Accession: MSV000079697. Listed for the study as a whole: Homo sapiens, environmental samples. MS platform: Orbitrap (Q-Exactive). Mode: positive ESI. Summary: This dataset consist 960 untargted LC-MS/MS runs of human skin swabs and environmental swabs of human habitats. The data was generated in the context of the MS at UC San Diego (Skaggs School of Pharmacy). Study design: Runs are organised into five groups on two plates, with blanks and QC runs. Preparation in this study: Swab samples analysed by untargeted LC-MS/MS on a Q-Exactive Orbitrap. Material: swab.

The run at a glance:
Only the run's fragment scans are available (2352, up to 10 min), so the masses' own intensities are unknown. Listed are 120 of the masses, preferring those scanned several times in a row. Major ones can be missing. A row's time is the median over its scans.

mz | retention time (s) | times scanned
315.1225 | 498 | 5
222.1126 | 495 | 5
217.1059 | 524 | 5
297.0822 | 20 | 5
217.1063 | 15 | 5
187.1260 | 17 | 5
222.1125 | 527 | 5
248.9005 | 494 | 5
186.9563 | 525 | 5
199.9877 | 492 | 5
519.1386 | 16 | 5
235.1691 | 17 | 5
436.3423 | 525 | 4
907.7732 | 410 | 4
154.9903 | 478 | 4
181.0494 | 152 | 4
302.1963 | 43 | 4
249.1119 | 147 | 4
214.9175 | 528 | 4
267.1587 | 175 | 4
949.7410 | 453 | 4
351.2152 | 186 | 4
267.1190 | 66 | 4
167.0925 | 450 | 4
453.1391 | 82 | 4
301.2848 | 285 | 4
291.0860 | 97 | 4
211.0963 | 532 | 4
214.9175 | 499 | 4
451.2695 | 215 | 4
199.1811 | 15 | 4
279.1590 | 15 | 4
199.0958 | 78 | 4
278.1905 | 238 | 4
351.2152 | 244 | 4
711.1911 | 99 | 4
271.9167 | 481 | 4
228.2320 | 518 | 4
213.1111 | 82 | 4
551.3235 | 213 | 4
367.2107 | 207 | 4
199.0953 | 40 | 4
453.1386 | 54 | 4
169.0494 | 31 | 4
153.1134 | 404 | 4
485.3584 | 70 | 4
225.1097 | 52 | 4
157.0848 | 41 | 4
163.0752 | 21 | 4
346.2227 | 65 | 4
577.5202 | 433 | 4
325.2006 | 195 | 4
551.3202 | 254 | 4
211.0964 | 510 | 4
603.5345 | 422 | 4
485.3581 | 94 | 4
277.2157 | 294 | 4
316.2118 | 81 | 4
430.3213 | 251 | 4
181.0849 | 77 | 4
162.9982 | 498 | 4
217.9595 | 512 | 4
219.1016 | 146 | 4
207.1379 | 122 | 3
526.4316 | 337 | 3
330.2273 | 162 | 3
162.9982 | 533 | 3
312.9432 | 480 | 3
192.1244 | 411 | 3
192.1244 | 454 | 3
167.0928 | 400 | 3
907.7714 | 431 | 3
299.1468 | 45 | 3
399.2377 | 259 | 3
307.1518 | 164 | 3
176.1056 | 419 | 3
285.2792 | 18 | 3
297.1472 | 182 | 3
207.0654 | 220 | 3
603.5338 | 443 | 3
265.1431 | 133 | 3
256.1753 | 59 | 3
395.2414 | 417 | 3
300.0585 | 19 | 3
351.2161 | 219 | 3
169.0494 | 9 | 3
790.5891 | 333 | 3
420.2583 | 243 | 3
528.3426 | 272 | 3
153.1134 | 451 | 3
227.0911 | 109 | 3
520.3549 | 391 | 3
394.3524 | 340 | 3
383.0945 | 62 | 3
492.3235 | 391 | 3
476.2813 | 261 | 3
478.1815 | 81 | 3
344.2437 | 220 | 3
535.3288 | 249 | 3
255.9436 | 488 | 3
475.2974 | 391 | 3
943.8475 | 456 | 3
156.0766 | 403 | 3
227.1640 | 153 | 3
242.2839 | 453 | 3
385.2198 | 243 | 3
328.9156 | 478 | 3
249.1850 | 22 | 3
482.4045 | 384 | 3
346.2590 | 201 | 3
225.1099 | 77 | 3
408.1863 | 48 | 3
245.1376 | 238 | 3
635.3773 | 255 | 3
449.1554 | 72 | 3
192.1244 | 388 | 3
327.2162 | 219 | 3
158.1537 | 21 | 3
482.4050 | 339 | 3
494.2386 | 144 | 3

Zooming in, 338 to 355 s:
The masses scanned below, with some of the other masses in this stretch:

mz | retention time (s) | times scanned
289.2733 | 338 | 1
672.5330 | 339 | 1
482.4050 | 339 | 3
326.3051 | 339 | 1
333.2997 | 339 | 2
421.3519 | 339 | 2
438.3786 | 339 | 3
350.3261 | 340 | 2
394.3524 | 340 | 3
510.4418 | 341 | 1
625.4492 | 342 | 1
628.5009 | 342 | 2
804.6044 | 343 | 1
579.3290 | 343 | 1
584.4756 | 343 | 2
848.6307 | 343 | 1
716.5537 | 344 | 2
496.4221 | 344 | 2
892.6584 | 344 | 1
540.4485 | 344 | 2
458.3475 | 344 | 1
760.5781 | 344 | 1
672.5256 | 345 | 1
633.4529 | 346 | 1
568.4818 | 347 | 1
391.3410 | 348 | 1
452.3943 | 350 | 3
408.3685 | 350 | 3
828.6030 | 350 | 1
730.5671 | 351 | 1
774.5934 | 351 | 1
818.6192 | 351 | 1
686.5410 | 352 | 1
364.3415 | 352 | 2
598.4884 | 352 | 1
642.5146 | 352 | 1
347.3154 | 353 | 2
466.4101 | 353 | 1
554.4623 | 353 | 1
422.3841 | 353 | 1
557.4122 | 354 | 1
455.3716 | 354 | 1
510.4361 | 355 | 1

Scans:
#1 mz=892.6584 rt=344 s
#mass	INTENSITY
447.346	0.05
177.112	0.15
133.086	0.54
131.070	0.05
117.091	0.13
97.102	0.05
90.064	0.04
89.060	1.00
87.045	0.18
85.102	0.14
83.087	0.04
[M+NH4]+ of C44H90O16; a weak lead is CCCCCCCCCCCCCCOCCOCCOCCOCCOCCOCCOCCOCCOCCOCCOCCOCCOCCOCCOCCO or something close to it. Confidence 0.52.
Structure candidates for C44H90O16 [M+NH4]+, most likely first:
- 33% CCCCCCCCCCCCCCOCCOCCOCCOCCOCCOCCOCCOCCOCCOCCOCCOCCOCCOCCOCCO
- 67% not listed
Peaks:
- 85.102: C6H13+
- 87.045: C4H7O2+
- 89.060: C4H9O2+
- 97.102: C7H13+
- 117.091: C6H13O2+
- 131.070: C6H11O3+
- 133.086: C6H13O3+
- 177.112: C8H17O4+
- 447.346: C28H47O4+

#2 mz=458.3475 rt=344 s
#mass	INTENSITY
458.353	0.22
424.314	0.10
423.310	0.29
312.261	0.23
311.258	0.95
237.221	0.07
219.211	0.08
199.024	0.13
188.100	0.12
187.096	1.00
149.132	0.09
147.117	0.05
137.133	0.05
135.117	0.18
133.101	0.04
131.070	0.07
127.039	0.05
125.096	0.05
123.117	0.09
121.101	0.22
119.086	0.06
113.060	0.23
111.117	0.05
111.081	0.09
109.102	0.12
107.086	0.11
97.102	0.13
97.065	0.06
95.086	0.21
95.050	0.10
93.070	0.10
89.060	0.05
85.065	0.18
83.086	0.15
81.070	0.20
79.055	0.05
Likely formula C25H44O6 ([M+NH4]+, ion C25H48NO6+). A better scan would help confirm this. Confidence 0.78.
Structure candidates for C25H44O6 [M+NH4]+, most likely first:
- 11% CCCCCCC(C)(C)c1ccc(OCCOCCOCCOCCOCCO)cc1
- 9% CCCCCCCCCc1ccc(OCCOCCOCCOCCOCCO)cc1
- 80% not listed
Peaks:
- 79.055: C6H7+
- 81.070: C6H9+
- 83.086: C6H11+
- 85.065: C5H9O+
- 93.070: C7H9+
- 95.050: C6H7O+
- 95.086: C7H11+
- 97.065: C6H9O+
- 97.102: C7H13+
- 107.086: C8H11+
- 109.102: C8H13+
- 111.081: C7H11O+
- 111.117: C8H15+
- 113.060: C6H9O2+
- 119.086: C9H11+
- 123.117: C9H15+
- 127.039: C6H7O3+
- 131.070: C6H11O3+
- 133.101: C10H13+
- 135.117: C10H15+
- 137.133: C10H17+
- 147.117: C11H15+
- 149.132: C11H17+
- 187.096: C9H15O4+
- 219.211: C16H27+
- 237.221: C16H29O+
- 311.258: C19H35O3+ (C6H13NO3 lost)
- 423.310: C25H43O5+ (H2O + NH3 lost)
- 458.353: C25H48NO6+ (precursor)

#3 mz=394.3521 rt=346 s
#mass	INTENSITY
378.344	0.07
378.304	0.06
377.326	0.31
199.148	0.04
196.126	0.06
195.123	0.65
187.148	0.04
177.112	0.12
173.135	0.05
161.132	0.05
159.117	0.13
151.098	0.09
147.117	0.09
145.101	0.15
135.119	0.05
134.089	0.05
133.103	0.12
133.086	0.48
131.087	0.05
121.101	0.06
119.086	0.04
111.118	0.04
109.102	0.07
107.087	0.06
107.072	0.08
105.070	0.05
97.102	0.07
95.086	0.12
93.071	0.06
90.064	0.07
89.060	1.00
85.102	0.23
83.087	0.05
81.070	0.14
Likely formula C21H44O5 ([M+NH4]+, ion C21H48NO5+). Confidence 0.89. Likely class: Organooxygen compounds.
Peaks:
- 81.070: C6H9+
- 85.102: C6H13+
- 95.086: C7H11+
- 97.102: C7H13+
- 105.070: C8H9+
- 109.102: C8H13+
- 119.086: C9H11+
- 145.101: C11H13+
- 147.117: C11H15+
- 159.117: C12H15+
- 161.132: C12H17+
- 187.148: C14H19+
- 195.123: C8H19O5+ (C13H29N lost)
- 377.326: C21H45O5+ (NH3 lost)

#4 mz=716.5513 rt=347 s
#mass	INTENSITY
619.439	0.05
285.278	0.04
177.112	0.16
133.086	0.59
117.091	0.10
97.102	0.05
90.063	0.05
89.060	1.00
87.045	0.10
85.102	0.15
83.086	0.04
Likely formula C36H74O12 ([M+NH4]+, ion C36H78NO12+). Confidence 0.74. Likely class: Organooxygen compounds.
Structure candidates for C36H74O12 [M+NH4]+, most likely first:
- 46% CCCCCCCCCCCCCCOCCOCCOCCOCCOCCOCCOCCOCCOCCOCCOCCO
- 54% not listed
Peaks:
- 83.086: C6H11+
- 85.102: C6H13+
- 87.045: C4H7O2+
- 89.060: C4H9O2+
- 97.102: C7H13+
- 117.091: C6H13O2+
- 133.086: C6H13O3+
- 177.112: C8H17O4+
- 285.278: C18H37O2+

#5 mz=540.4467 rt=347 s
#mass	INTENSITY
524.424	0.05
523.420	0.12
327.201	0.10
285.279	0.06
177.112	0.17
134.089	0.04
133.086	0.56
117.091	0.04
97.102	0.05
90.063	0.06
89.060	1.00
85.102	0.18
[M+NH4]+ of C28H58O8; a weak lead is CCCCCCCCCCCCCCOCCOCCOCCOCCOCCOCCOCCO or something close to it. Confidence 0.53. Likely class: Organooxygen compounds.
Peaks:
- 85.102: C6H13+
- 97.102: C7H13+
- 117.091: C6H13O2+
- 285.279: C18H37O2+
- 327.201: C14H31O8+
- 523.420: C28H59O8+ (NH3 lost)

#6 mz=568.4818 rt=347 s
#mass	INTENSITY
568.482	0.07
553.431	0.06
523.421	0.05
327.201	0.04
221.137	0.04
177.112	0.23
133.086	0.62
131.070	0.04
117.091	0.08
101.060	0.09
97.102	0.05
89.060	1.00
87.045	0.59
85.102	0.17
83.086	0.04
Low-mass fragments fit 133.086 C6H13O3+, 117.091 C6H13O2+, 101.060 C5H9O2+, 89.060 C4H9O2+, 87.045 C4H7O2+, 85.102 C6H13+. No formula scored well. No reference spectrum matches.

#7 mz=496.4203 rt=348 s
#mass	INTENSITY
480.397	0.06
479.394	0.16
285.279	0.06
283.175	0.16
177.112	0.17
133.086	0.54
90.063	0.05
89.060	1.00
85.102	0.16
[M+NH4]+ of C26H54O7; a weak lead is 3,6,9,12,15,18-Hexaoxadotriacontan-1-ol, CCCCCCCCCCCCCCOCCOCCOCCOCCOCCOCCO or something close to it. Confidence 0.59. Likely class: Organooxygen compounds.
Peaks:
- 85.102: C6H13+
- 283.175: C12H27O7+
- 479.394: C26H55O7+ (NH3 lost)

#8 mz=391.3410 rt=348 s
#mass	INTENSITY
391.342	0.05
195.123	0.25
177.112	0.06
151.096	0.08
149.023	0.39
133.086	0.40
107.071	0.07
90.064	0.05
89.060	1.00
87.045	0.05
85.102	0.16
Likely 2-[2-[2-(2-tetradecoxyethoxy)ethoxy]ethoxy]ethanol, CCCCCCCCCCCCCCOCCOCCOCCOCCO or a close isomer (C22H46O5, [M+H]+). Confidence 0.70. Likely class: Organooxygen compounds.
Peaks:
- 85.102: C6H13+
- 87.045: C4H7O2+
- 107.071: C4H11O3+
- 151.096: C6H15O4+
- 195.123: C8H19O5+ (C14H28 lost)
- 391.342: C22H47O5+ (precursor)

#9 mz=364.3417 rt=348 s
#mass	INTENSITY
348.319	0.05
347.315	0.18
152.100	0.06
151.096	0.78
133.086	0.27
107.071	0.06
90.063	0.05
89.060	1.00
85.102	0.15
[M+NH4]+ of C20H42O4; a weak lead is 2-[2-(2-tetradecoxyethoxy)ethoxy]ethanol, CCCCCCCCCCCCCCOCCOCCOCCO or something close to it. Confidence 0.61. Likely class: Organooxygen compounds.
Peaks:
- 85.102: C6H13+
- 107.071: C4H11O3+
- 151.096: C6H15O4+
- 347.315: C20H43O4+ (NH3 lost)

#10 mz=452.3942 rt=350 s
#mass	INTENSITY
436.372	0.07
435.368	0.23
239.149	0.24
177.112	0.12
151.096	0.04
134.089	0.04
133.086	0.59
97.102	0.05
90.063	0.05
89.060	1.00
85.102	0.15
[M+NH4]+ of C24H50O6; a weak lead is CCCCCCCCCCCCCCOCCOCCOCCOCCOCCO or something close to it. Confidence 0.55. Likely class: Organooxygen compounds.
Peaks:
- 85.102: C6H13+
- 97.102: C7H13+
- 151.096: C6H15O4+
- 239.149: C10H23O6+
- 435.368: C24H51O6+ (NH3 lost)

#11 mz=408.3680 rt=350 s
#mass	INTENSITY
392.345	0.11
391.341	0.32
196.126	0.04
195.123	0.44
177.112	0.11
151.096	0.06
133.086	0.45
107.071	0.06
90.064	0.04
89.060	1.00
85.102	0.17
Elutes with scan 8, and the two masses fit one molecule, C22H46O5, as [M+H]+ there and [M+NH4]+ here. [M+NH4]+ of C22H46O5; a weak lead is 2-[2-[2-(2-tetradecoxyethoxy)ethoxy]ethoxy]ethanol, CCCCCCCCCCCCCCOCCOCCOCCOCCO or something close to it. Confidence 0.69. Likely class: Organooxygen compounds.
Peaks:
- 85.102: C6H13+
- 107.071: C4H11O3+
- 151.096: C6H15O4+
- 195.123: C8H19O5+
- 391.341: C22H47O5+ (NH3 lost)

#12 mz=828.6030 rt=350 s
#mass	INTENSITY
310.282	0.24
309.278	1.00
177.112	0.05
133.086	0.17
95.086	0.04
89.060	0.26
[M+NH4]+ of C42H82O14; a weak lead is CCCCCCCCC=CCCCCCCCC(=O)OCCOCCOCCOCCOCCOCCOCCOCCOCCOCCOCCOCCO or something close to it. Confidence 0.68.
Peaks:
- 89.060: C4H9O2+
- 95.086: C7H11+
- 133.086: C6H13O3+
- 177.112: C8H17O4+
- 309.278: C20H37O2+

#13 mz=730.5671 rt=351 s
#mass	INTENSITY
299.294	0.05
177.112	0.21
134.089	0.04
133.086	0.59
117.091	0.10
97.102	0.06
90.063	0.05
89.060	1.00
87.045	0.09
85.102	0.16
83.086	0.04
[M+NH4]+ of C37H76O12; a weak lead is CCCCCCCCCCCCCCCOCCOCCOCCOCCOCCOCCOCCOCCOCCOCCOCCO or something close to it. Confidence 0.52. Likely class: Organooxygen compounds.
Structure candidates for C37H76O12 [M+NH4]+, most likely first:
- 41% CCCCCCCCCCCCCCCOCCOCCOCCOCCOCCOCCOCCOCCOCCOCCOCCO
- 59% not listed
Peaks:
- 83.086: C6H11+
- 85.102: C6H13+
- 87.045: C4H7O2+
- 89.060: C4H9O2+
- 97.102: C7H13+
- 117.091: C6H13O2+
- 133.086: C6H13O3+
- 177.112: C8H17O4+
- 299.294: C19H39O2+

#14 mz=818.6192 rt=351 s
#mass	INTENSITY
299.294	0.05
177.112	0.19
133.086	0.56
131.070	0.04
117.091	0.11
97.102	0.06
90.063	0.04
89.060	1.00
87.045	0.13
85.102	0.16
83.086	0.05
[M+NH4]+ of C41H84O14; a weak lead is CCCCCCCCCCCCCCCOCCOCCOCCOCCOCCOCCOCCOCCOCCOCCOCCOCCOCCO or something close to it. Confidence 0.50.
Peaks:
- 83.086: C6H11+
- 85.102: C6H13+
- 87.045: C4H7O2+
- 89.060: C4H9O2+
- 97.102: C7H13+
- 117.091: C6H13O2+
- 131.070: C6H11O3+
- 133.086: C6H13O3+
- 177.112: C8H17O4+
- 299.294: C19H39O2+

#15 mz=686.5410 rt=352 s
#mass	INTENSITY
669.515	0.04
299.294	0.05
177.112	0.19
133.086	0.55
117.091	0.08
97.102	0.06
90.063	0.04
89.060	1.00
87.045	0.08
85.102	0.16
[M+NH4]+ of C35H72O11; a weak lead is CCCCCCCCCCCCCCCOCCOCCOCCOCCOCCOCCOCCOCCOCCOCCO or something close to it. Confidence 0.52. Likely class: Organooxygen compounds.
Structure candidates for C35H72O11 [M+NH4]+, most likely first:
- 40% CCCCCCCCCCCCCCCOCCOCCOCCOCCOCCOCCOCCOCCOCCOCCO
- 60% not listed
Peaks:
- 85.102: C6H13+
- 87.045: C4H7O2+
- 89.060: C4H9O2+
- 97.102: C7H13+
- 117.091: C6H13O2+
- 133.086: C6H13O3+
- 177.112: C8H17O4+
- 299.294: C19H39O2+
- 669.515: C35H73O11+ (NH3 lost)

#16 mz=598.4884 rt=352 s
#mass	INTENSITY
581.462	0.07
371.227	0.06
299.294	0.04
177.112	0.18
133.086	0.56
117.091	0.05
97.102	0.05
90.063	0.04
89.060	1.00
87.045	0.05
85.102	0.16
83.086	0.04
[M+NH4]+ of C31H64O9; a weak lead is CCCCCCCCCCCCCCCOCCOCCOCCOCCOCCOCCOCCOCCO or something close to it. Confidence 0.68. Likely class: Organooxygen compounds.
Peaks:
- 83.086: C6H11+
- 85.102: C6H13+
- 87.045: C4H7O2+
- 97.102: C7H13+
- 117.091: C6H13O2+
- 299.294: C19H39O2+
- 371.227: C16H35O9+
- 581.462: C31H65O9+ (NH3 lost)

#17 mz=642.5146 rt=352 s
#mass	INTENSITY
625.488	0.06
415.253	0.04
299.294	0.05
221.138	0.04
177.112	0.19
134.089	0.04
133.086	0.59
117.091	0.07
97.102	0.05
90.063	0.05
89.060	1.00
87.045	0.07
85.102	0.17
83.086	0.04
[M+NH4]+ of C33H68O10; a weak lead is CCCCCCCCCCCCCCCOCCOCCOCCOCCOCCOCCOCCOCCOCCO or something close to it. Confidence 0.52. Likely class: Organooxygen compounds.
Peaks:
- 83.086: C6H11+
- 85.102: C6H13+
- 87.045: C4H7O2+
- 89.060: C4H9O2+
- 97.102: C7H13+
- 117.091: C6H13O2+
- 133.086: C6H13O3+
- 177.112: C8H17O4+
- 221.138: C10H21O5+
- 299.294: C19H39O2+
- 415.253: C18H39O10+
- 625.488: C33H69O10+ (NH3 lost)

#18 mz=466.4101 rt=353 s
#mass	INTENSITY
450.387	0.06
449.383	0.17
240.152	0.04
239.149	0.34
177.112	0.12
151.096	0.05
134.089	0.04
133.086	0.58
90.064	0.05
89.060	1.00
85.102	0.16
[M+NH4]+ of C25H52O6; a weak lead is CCCCCCCCCCCCCCCOCCOCCOCCOCCOCCO or something close to it. Confidence 0.54. Likely class: Organooxygen compounds.
Peaks:
- 85.102: C6H13+
- 151.096: C6H15O4+
- 239.149: C10H23O6+
- 449.383: C25H53O6+ (NH3 lost)

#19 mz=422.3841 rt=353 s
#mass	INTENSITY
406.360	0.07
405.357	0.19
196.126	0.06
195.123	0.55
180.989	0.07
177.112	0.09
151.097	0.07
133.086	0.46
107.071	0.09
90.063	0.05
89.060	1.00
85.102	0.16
[M+NH4]+ of C23H48O5; a weak lead is 2-[2-[2-(2-pentadecoxyethoxy)ethoxy]ethoxy]ethanol, CCCCCCCCCCCCCCCOCCOCCOCCOCCO or something close to it. Confidence 0.53. Likely class: Organooxygen compounds.
Peaks:
- 85.102: C6H13+
- 107.071: C4H11O3+
- 151.097: C6H15O4+
- 195.123: C8H19O5+
- 405.357: C23H49O5+ (NH3 lost)

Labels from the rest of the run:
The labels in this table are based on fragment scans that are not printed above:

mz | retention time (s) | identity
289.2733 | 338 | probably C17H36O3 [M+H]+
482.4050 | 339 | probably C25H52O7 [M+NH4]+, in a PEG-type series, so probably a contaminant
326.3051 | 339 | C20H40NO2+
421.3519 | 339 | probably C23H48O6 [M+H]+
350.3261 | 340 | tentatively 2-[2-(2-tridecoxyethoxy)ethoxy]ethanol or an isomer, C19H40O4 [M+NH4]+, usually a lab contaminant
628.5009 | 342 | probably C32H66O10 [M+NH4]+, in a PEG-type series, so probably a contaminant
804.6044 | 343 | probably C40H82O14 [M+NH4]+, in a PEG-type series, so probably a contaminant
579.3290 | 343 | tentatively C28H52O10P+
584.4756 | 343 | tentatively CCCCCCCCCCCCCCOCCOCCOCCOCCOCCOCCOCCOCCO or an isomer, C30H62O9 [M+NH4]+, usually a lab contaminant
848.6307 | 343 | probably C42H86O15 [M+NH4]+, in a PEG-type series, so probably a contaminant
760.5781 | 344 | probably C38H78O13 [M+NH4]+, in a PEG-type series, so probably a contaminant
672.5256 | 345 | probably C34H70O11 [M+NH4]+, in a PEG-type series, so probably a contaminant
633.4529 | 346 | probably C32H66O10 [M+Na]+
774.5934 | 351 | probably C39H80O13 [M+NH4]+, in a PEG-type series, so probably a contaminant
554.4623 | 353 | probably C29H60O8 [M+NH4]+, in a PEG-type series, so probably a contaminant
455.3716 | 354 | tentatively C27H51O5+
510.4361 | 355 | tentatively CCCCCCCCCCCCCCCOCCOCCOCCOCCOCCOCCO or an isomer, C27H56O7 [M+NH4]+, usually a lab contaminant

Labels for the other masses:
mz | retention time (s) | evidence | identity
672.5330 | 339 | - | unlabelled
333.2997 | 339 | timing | probably [M+H]+ of the molecule that gives 350.3261 (tentatively 2-[2-(2-tridecoxyethoxy)ethoxy]ethanol or an isomer), usually a lab contaminant
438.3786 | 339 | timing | probably [M+NH4]+ of the molecule that gives 421.3519 (C23H48O6)
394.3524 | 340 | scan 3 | probably C21H44O5 [M+NH4]+, in a PEG-type series, so probably a contaminant
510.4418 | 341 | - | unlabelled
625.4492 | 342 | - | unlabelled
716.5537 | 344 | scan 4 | probably C36H74O12 [M+NH4]+, in a PEG-type series, so probably a contaminant
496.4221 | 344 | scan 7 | tentatively 3,6,9,12,15,18-Hexaoxadotriacontan-1-ol or an isomer, C26H54O7 [M+NH4]+, usually a lab contaminant
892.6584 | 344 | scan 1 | tentatively CCCCCCCCCCCCCCOCCOCCOCCOCCOCCOCCOCCOCCOCCOCCOCCOCCOCCOCCOCCO or an isomer, C44H90O16 [M+NH4]+, usually a lab contaminant
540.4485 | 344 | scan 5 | tentatively CCCCCCCCCCCCCCOCCOCCOCCOCCOCCOCCOCCO or an isomer, C28H58O8 [M+NH4]+, usually a lab contaminant
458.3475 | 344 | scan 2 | probably C25H44O6 [M+NH4]+
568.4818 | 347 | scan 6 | unlabelled
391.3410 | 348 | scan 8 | likely 2-[2-[2-(2-tetradecoxyethoxy)ethoxy]ethoxy]ethanol or an isomer, C22H46O5 [M+H]+, usually a lab contaminant
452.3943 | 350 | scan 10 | tentatively CCCCCCCCCCCCCCOCCOCCOCCOCCOCCO or an isomer, C24H50O6 [M+NH4]+, usually a lab contaminant
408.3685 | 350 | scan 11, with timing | probably [M+NH4]+ of the molecule that gives 391.3410 (C22H46O5), usually a lab contaminant
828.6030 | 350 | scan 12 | tentatively CCCCCCCCC=CCCCCCCCC(=O)OCCOCCOCCOCCOCCOCCOCCOCCOCCOCCOCCOCCO or an isomer, C42H82O14 [M+NH4]+, usually a lab contaminant
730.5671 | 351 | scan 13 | tentatively CCCCCCCCCCCCCCCOCCOCCOCCOCCOCCOCCOCCOCCOCCOCCOCCO or an isomer, C37H76O12 [M+NH4]+, usually a lab contaminant
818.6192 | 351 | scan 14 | tentatively CCCCCCCCCCCCCCCOCCOCCOCCOCCOCCOCCOCCOCCOCCOCCOCCOCCOCCO or an isomer, C41H84O14 [M+NH4]+, usually a lab contaminant
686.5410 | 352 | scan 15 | tentatively CCCCCCCCCCCCCCCOCCOCCOCCOCCOCCOCCOCCOCCOCCOCCO or an isomer, C35H72O11 [M+NH4]+, usually a lab contaminant
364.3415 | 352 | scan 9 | tentatively 2-[2-(2-tetradecoxyethoxy)ethoxy]ethanol or an isomer, C20H42O4 [M+NH4]+, usually a lab contaminant
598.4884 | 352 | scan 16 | tentatively CCCCCCCCCCCCCCCOCCOCCOCCOCCOCCOCCOCCOCCO or an isomer, C31H64O9 [M+NH4]+, usually a lab contaminant
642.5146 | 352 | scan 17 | tentatively CCCCCCCCCCCCCCCOCCOCCOCCOCCOCCOCCOCCOCCOCCO or an isomer, C33H68O10 [M+NH4]+, usually a lab contaminant
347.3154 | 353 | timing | probably [M+H]+ of the molecule that gives 364.3415 (tentatively 2-[2-(2-tetradecoxyethoxy)ethoxy]ethanol or an isomer), usually a lab contaminant
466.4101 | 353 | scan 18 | tentatively CCCCCCCCCCCCCCCOCCOCCOCCOCCOCCO or an isomer, C25H52O6 [M+NH4]+, usually a lab contaminant
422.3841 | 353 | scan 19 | tentatively 2-[2-[2-(2-pentadecoxyethoxy)ethoxy]ethoxy]ethanol or an isomer, C23H48O5 [M+NH4]+, usually a lab contaminant
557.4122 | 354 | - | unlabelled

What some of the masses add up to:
- At 339 s, 2 masses probably come from one molecule, C23H48O6: 421.3519 [M+H]+ and 438.3786 [M+NH4]+.
- At 340 s, 2 masses probably come from one molecule, tentatively 2-[2-(2-tridecoxyethoxy)ethoxy]ethanol or an isomer (C19H40O4), usually a lab contaminant: 350.3261 [M+NH4]+ and 333.2997 [M+H]+.
- At 348 s, 2 masses probably come from one molecule, likely 2-[2-[2-(2-tetradecoxyethoxy)ethoxy]ethoxy]ethanol or an isomer (C22H46O5), usually a lab contaminant: 391.3410 [M+H]+ and 408.3685 [M+NH4]+.
- At 352 s, 2 masses probably come from one molecule, tentatively 2-[2-(2-tetradecoxyethoxy)ethoxy]ethanol or an isomer (C20H42O4), usually a lab contaminant: 364.3415 [M+NH4]+ and 347.3154 [M+H]+.